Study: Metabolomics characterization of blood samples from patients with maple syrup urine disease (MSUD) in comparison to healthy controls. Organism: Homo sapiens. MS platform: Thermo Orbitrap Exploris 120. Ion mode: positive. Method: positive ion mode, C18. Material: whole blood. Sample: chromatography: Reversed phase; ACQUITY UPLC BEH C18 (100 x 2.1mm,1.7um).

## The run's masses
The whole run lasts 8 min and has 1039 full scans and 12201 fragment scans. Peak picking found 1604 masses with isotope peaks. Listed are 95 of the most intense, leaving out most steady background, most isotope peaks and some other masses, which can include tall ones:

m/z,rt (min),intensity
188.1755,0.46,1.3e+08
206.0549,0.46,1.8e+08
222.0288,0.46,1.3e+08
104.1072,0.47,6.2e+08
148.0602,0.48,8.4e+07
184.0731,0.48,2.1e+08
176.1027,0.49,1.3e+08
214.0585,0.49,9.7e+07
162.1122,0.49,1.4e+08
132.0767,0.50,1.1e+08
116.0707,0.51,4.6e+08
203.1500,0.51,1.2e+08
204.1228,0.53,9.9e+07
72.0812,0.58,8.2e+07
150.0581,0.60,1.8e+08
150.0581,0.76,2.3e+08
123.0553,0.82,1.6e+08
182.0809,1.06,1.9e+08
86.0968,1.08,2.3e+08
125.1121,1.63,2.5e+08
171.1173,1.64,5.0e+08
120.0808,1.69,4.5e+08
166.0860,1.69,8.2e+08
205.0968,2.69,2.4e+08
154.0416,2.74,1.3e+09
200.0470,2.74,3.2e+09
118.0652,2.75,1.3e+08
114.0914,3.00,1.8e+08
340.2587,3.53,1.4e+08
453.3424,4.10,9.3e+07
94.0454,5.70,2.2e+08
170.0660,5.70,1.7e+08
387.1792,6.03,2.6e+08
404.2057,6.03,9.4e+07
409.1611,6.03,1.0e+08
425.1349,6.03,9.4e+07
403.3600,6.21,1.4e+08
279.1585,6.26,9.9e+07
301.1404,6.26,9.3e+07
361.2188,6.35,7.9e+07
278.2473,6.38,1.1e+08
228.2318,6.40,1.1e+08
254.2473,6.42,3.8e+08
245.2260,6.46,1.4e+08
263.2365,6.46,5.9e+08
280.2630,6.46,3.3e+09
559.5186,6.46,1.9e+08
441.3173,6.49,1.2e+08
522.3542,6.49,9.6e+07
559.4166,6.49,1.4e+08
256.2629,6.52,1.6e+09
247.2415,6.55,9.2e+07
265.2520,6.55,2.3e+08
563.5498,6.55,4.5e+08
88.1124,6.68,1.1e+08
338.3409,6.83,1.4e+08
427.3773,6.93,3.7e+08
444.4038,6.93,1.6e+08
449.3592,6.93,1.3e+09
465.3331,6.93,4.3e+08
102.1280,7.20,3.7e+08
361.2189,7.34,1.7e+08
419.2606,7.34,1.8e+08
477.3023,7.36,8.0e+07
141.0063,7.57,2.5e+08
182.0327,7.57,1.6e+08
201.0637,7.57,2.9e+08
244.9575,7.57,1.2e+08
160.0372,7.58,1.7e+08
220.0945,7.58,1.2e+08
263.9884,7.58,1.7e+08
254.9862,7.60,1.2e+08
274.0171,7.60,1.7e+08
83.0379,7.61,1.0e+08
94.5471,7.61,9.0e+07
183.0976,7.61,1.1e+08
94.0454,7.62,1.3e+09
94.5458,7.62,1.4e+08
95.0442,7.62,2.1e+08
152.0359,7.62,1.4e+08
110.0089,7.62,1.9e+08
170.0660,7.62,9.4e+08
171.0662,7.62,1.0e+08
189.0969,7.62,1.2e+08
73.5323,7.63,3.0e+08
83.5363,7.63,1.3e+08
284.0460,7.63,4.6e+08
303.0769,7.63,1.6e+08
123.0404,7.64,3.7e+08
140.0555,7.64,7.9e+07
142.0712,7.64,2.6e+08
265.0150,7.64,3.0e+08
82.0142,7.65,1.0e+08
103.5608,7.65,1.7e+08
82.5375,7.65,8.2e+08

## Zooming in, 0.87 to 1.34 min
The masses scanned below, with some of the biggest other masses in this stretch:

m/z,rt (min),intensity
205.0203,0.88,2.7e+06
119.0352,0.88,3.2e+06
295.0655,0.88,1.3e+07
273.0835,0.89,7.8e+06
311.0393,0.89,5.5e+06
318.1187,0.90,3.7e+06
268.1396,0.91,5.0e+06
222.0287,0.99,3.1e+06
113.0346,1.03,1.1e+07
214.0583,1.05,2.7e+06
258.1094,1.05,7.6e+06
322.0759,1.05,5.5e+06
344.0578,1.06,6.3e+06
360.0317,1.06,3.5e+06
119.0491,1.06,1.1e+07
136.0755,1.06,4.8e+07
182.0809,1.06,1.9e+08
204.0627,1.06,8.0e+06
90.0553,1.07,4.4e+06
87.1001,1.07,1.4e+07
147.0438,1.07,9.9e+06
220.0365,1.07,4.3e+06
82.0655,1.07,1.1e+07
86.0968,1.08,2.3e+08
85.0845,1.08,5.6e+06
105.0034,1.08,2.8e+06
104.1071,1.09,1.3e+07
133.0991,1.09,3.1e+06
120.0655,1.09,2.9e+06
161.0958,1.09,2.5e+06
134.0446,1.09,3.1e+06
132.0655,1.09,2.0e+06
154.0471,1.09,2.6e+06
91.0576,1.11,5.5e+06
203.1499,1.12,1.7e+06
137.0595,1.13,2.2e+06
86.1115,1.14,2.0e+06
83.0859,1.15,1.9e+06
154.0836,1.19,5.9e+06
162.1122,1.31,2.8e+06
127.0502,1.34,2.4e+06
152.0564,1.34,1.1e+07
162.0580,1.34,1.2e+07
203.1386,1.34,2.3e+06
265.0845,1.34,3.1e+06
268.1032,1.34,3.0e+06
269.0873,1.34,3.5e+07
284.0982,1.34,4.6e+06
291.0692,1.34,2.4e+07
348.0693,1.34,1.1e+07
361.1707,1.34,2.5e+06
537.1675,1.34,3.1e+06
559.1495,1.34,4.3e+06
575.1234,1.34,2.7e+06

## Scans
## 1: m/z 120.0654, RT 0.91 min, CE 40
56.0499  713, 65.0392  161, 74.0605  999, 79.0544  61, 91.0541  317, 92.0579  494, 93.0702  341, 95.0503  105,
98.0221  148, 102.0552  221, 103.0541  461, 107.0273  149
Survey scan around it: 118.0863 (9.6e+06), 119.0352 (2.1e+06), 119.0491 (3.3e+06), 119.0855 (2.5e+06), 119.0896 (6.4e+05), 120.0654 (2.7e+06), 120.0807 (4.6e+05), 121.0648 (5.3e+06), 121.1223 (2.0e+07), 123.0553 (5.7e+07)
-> [M+H]+ of C4H9NO3, probably threonine, CC(O)C(N)C(=O)O.

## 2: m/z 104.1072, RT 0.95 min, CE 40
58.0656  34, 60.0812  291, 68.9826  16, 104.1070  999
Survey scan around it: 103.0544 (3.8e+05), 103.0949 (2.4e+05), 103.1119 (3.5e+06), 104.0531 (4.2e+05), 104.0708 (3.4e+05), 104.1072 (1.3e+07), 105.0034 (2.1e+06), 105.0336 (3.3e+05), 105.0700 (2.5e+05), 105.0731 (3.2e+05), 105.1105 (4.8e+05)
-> [M]+ of C5H14NO: Choline, C[N+](C)(C)CCO. Confidence 0.93.
Candidates for C5H14NO [M]+, with the chance of each: Choline, C[N+](C)(C)CCO (0.93); something else (0.07)

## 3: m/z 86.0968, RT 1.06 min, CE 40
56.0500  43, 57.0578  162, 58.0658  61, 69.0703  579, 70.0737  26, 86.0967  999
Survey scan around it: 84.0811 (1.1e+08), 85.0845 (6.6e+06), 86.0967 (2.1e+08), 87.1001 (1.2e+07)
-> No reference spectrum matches. Formula: undetermined. Losses from the precursor: NH3 to 69.0703, C2H4 to 58.0658. Fragments with one fitting formula: 69.0703 C5H9+, 56.0500 C3H6N+.

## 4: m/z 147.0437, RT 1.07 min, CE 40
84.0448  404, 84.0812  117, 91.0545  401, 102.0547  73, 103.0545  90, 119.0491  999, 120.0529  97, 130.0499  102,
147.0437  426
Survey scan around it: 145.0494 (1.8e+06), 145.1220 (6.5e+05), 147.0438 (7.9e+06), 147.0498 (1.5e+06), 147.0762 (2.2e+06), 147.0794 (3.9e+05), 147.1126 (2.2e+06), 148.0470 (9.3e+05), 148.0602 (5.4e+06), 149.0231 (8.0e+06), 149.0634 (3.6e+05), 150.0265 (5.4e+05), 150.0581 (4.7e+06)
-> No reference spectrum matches. Formula: undetermined. Losses from the precursor: CO to 119.0491. Fragments with one fitting formula: 103.0545 C8H7+, 91.0545 C7H7+, 84.0812 C5H10N+, 84.0448 C4H6NO+.

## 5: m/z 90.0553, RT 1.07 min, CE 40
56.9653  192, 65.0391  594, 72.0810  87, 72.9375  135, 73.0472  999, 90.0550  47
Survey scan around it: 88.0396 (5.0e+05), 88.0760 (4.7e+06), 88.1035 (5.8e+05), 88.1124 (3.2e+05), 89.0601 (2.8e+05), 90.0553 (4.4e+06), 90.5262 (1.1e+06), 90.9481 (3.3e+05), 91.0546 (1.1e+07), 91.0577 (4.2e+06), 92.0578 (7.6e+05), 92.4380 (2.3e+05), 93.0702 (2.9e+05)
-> Likely siloxane background ion. Confidence 0.95.

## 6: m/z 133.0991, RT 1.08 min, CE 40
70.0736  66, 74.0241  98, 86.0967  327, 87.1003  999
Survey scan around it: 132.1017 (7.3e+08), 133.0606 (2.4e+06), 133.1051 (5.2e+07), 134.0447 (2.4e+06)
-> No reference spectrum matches. Formula: undetermined. Fragments with one fitting formula: 86.0967 C5H12N+, 74.0241 C2H4NO2+. The spectrum may be mixed.

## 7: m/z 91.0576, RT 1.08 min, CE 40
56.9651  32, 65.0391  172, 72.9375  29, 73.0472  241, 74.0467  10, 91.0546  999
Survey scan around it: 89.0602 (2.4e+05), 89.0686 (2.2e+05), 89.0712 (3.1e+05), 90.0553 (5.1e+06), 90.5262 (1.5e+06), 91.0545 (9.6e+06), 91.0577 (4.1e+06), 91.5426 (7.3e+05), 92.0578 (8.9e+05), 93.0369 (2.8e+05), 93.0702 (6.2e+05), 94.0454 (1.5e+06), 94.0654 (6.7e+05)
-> Likely siloxane background ion. Confidence 0.95. The spectrum may be mixed.

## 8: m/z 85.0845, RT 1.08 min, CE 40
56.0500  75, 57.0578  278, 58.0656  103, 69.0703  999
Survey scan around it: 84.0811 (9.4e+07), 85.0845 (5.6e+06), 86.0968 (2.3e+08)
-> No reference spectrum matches. Formula: undetermined.

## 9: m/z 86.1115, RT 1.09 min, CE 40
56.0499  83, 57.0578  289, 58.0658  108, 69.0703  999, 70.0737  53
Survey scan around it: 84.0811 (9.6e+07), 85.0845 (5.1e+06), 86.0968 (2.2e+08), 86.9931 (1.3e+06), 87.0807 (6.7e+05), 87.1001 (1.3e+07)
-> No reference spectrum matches. Formula: undetermined. The spectrum may be mixed.

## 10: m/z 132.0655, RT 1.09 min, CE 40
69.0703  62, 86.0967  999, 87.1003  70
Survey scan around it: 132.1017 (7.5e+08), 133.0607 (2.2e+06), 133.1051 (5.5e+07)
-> Tentative composition C5H10NO3+. Much of the strong signal is not assigned to this ion. The spectrum may be mixed.

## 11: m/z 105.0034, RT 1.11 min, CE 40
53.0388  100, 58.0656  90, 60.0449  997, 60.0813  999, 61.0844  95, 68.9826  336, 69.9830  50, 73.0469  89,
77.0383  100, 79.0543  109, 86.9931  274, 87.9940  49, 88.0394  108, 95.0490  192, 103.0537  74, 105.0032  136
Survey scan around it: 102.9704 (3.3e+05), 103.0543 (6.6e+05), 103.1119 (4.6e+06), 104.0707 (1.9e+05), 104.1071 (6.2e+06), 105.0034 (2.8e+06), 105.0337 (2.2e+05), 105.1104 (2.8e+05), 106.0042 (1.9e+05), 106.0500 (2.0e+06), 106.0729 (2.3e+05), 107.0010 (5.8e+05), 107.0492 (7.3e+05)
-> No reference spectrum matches. Formula: undetermined. Losses from the precursor: H2O to 86.9931, 2 H2O to 68.9826.

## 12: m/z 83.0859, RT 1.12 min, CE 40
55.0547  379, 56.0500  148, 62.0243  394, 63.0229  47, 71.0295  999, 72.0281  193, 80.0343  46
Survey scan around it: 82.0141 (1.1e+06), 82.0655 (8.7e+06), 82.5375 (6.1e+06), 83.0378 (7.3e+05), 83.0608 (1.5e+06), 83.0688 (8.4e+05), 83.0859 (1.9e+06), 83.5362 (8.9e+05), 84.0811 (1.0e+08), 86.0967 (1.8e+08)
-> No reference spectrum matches. Formula: undetermined. Losses from the precursor: C2H4 to 55.0547. Fragments with one fitting formula: 55.0547 C4H7+. The spectrum may be mixed.

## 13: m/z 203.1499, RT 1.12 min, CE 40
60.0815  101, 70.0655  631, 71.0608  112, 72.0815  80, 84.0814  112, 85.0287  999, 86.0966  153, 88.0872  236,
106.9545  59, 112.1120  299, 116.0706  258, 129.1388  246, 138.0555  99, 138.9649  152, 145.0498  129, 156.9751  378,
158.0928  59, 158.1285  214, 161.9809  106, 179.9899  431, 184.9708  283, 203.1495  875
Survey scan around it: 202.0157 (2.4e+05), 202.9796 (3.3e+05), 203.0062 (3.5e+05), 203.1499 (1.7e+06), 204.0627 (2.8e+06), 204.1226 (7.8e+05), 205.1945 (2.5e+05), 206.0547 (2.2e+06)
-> Assigned product ions: 129.1388 C7H17N2+, 116.0706 C5H10NO2+, 112.1120 C7H14N+, 88.0872 C3H10N3+, 85.0287 C4H5O2+, 70.0655 C4H8N+. Ion C8H19N4O2+, likely [M+H]+ of C8H18N4O2; structure open. Confidence 0.80.

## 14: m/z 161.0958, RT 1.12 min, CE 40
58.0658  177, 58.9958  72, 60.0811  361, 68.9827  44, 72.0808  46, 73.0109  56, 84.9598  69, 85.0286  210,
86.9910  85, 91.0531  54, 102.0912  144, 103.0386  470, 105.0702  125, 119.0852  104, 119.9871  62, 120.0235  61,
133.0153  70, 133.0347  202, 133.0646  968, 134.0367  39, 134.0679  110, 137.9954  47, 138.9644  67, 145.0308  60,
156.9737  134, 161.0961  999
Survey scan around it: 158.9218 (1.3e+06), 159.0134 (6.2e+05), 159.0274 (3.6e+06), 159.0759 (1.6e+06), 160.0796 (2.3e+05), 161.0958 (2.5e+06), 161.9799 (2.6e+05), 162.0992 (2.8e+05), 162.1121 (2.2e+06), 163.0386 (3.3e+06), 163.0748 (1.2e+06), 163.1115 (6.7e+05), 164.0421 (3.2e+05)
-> Tentative composition C11H13O+.

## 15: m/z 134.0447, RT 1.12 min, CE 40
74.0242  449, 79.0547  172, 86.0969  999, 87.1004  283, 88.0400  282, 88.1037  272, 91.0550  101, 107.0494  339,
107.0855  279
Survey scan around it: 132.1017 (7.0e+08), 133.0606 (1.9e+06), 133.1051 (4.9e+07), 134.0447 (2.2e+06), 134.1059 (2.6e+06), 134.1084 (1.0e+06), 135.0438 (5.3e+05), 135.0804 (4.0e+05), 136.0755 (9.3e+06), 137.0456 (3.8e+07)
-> Assigned ions: 88.0400 C3H6NO2+, 74.0242 C2H4NO2+. Ion formula C4H8NO4+; adduct and structure open. Much of the strong signal is not assigned to this ion. The spectrum may be mixed.

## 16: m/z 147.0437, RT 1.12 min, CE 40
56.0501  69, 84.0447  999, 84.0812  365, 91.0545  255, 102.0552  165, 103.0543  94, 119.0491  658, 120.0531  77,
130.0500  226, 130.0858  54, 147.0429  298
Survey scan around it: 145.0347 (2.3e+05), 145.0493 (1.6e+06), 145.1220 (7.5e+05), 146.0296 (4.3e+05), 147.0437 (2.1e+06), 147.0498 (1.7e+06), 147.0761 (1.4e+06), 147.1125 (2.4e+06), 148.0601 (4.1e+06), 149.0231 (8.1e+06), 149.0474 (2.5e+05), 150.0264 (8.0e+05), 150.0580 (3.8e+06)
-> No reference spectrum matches. Formula: undetermined. Losses from the precursor: CO to 119.0491. Fragments with one fitting formula: 103.0543 C8H7+, 91.0545 C7H7+, 84.0812 C5H10N+, 84.0447 C4H6NO+. The spectrum may be mixed.

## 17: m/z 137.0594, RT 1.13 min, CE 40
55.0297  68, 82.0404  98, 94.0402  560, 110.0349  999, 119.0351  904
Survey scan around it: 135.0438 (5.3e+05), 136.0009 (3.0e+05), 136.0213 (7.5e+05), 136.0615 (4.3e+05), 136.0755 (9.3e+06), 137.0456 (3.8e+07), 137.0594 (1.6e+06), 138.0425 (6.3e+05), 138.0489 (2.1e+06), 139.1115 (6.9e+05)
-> Ion C8H9O2+, likely [M+H]+ of C8H8O2; structure open. The spectrum may be mixed.

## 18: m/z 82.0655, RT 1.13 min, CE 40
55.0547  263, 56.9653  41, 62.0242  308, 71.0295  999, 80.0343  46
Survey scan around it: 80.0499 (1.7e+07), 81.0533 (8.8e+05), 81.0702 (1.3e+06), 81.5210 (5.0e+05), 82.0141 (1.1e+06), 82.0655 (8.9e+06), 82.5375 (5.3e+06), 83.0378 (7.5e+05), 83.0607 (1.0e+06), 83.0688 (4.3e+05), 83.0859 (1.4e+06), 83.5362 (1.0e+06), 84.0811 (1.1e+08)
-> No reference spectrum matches. Formula: undetermined. Losses from the precursor: HCN to 55.0547. Fragments with one fitting formula: 55.0547 C4H7+.

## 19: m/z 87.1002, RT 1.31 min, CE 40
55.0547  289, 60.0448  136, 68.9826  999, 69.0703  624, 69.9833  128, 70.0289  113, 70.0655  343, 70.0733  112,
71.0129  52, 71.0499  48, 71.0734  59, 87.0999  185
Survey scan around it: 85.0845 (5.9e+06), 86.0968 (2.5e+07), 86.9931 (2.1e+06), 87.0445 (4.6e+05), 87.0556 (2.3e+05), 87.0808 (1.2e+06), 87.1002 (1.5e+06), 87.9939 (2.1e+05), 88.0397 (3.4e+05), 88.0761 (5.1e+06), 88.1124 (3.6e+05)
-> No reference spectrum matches. Formula: undetermined. The spectrum may be mixed.

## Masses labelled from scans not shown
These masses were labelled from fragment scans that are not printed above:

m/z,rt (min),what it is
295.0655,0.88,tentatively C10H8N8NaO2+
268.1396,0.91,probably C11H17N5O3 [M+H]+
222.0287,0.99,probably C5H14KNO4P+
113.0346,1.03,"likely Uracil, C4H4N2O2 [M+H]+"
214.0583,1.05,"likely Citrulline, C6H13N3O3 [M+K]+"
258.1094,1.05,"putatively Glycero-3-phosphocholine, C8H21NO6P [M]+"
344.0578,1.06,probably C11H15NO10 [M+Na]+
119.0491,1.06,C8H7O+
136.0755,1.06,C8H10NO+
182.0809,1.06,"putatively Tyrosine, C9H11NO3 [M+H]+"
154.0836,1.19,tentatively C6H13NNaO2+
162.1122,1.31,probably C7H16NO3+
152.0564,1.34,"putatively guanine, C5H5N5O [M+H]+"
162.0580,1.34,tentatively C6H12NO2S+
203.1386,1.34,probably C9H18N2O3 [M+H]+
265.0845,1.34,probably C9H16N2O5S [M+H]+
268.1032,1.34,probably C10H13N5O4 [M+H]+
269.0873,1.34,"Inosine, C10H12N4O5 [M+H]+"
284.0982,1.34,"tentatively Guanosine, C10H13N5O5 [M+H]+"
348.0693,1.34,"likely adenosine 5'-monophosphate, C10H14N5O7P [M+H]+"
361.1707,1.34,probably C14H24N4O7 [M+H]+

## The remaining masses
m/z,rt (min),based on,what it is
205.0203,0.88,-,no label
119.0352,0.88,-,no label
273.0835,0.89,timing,probably [M+H]+ of the molecule that gives 295.0655 (tentatively C10H8N8O2)
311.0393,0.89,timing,probably [M+K]+ of the molecule that gives 295.0655 (tentatively C10H8N8O2)
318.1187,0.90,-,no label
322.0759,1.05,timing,probably [M+H]+ of the molecule that gives 344.0578 (C11H15NO10)
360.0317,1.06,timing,probably [M+K]+ of the molecule that gives 344.0578 (C11H15NO10)
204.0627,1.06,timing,probably [M+Na]+ of the molecule that gives 182.0809 (putatively Tyrosine)
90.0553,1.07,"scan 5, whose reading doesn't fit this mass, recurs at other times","no label (perhaps background, or a peak's tail)"
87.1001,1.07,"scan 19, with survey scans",probably an isotope peak of 86.0968
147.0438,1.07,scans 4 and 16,no label
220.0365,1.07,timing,probably [M+K]+ of the molecule that gives 182.0809 (putatively Tyrosine)
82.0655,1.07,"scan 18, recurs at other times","no label (perhaps background, or a peak's tail)"
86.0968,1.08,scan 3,no label
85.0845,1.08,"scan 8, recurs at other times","no label (perhaps background, or a peak's tail)"
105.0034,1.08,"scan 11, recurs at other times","no label (perhaps background, or a peak's tail)"
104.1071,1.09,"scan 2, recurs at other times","Choline, C5H14NO [M]+ (perhaps background, or a peak's tail)"
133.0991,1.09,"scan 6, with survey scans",probably an isotope peak of 132.1017
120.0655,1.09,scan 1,"likely threonine, C4H9NO3 [M+H]+"
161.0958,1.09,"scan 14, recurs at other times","tentatively C11H13O+ (perhaps background, or a peak's tail)"
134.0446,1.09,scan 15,probably C4H8NO4+ (the spectrum may be mixed)
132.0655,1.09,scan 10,tentatively C5H10NO3+ (the spectrum may be mixed)
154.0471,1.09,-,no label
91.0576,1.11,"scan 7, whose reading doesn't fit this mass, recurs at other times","no label (perhaps background, or a peak's tail)"
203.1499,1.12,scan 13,probably C8H18N4O2 [M+H]+
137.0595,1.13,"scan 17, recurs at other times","probably C8H8O2 [M+H]+ (the spectrum may be mixed) (perhaps background, or a peak's tail)"
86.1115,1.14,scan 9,no label
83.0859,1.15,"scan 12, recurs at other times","no label (perhaps background, or a peak's tail)"
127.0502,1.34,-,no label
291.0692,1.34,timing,probably [M+Na]+ of the molecule that gives 269.0873 (Inosine)
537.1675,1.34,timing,probably [2M+H]+ of the molecule that gives 269.0873 (Inosine)
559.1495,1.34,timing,probably [2M+Na]+ of the molecule that gives 269.0873 (Inosine)
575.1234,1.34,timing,probably [2M+K]+ of the molecule that gives 269.0873 (Inosine)

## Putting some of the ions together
- At 0.88 min, 3 masses probably come from one molecule, C10H8N8O2: 295.0655 [M+Na]+, 273.0835 [M+H]+ and 311.0393 [M+K]+.
- At 1.06 min, 3 masses probably come from one molecule, C11H15NO10: 344.0578 [M+Na]+, 322.0759 [M+H]+ and 360.0317 [M+K]+.
- At 1.06 min, 3 masses probably come from one molecule, putatively Tyrosine (C9H11NO3): 182.0809 [M+H]+, 204.0627 [M+Na]+ and 220.0365 [M+K]+.
- At 1.34 min, 5 masses probably come from one molecule, Inosine (C10H12N4O5): 269.0873 [M+H]+, 291.0692 [M+Na]+, 537.1675 [2M+H]+, 559.1495 [2M+Na]+ and 575.1234 [2M+K]+.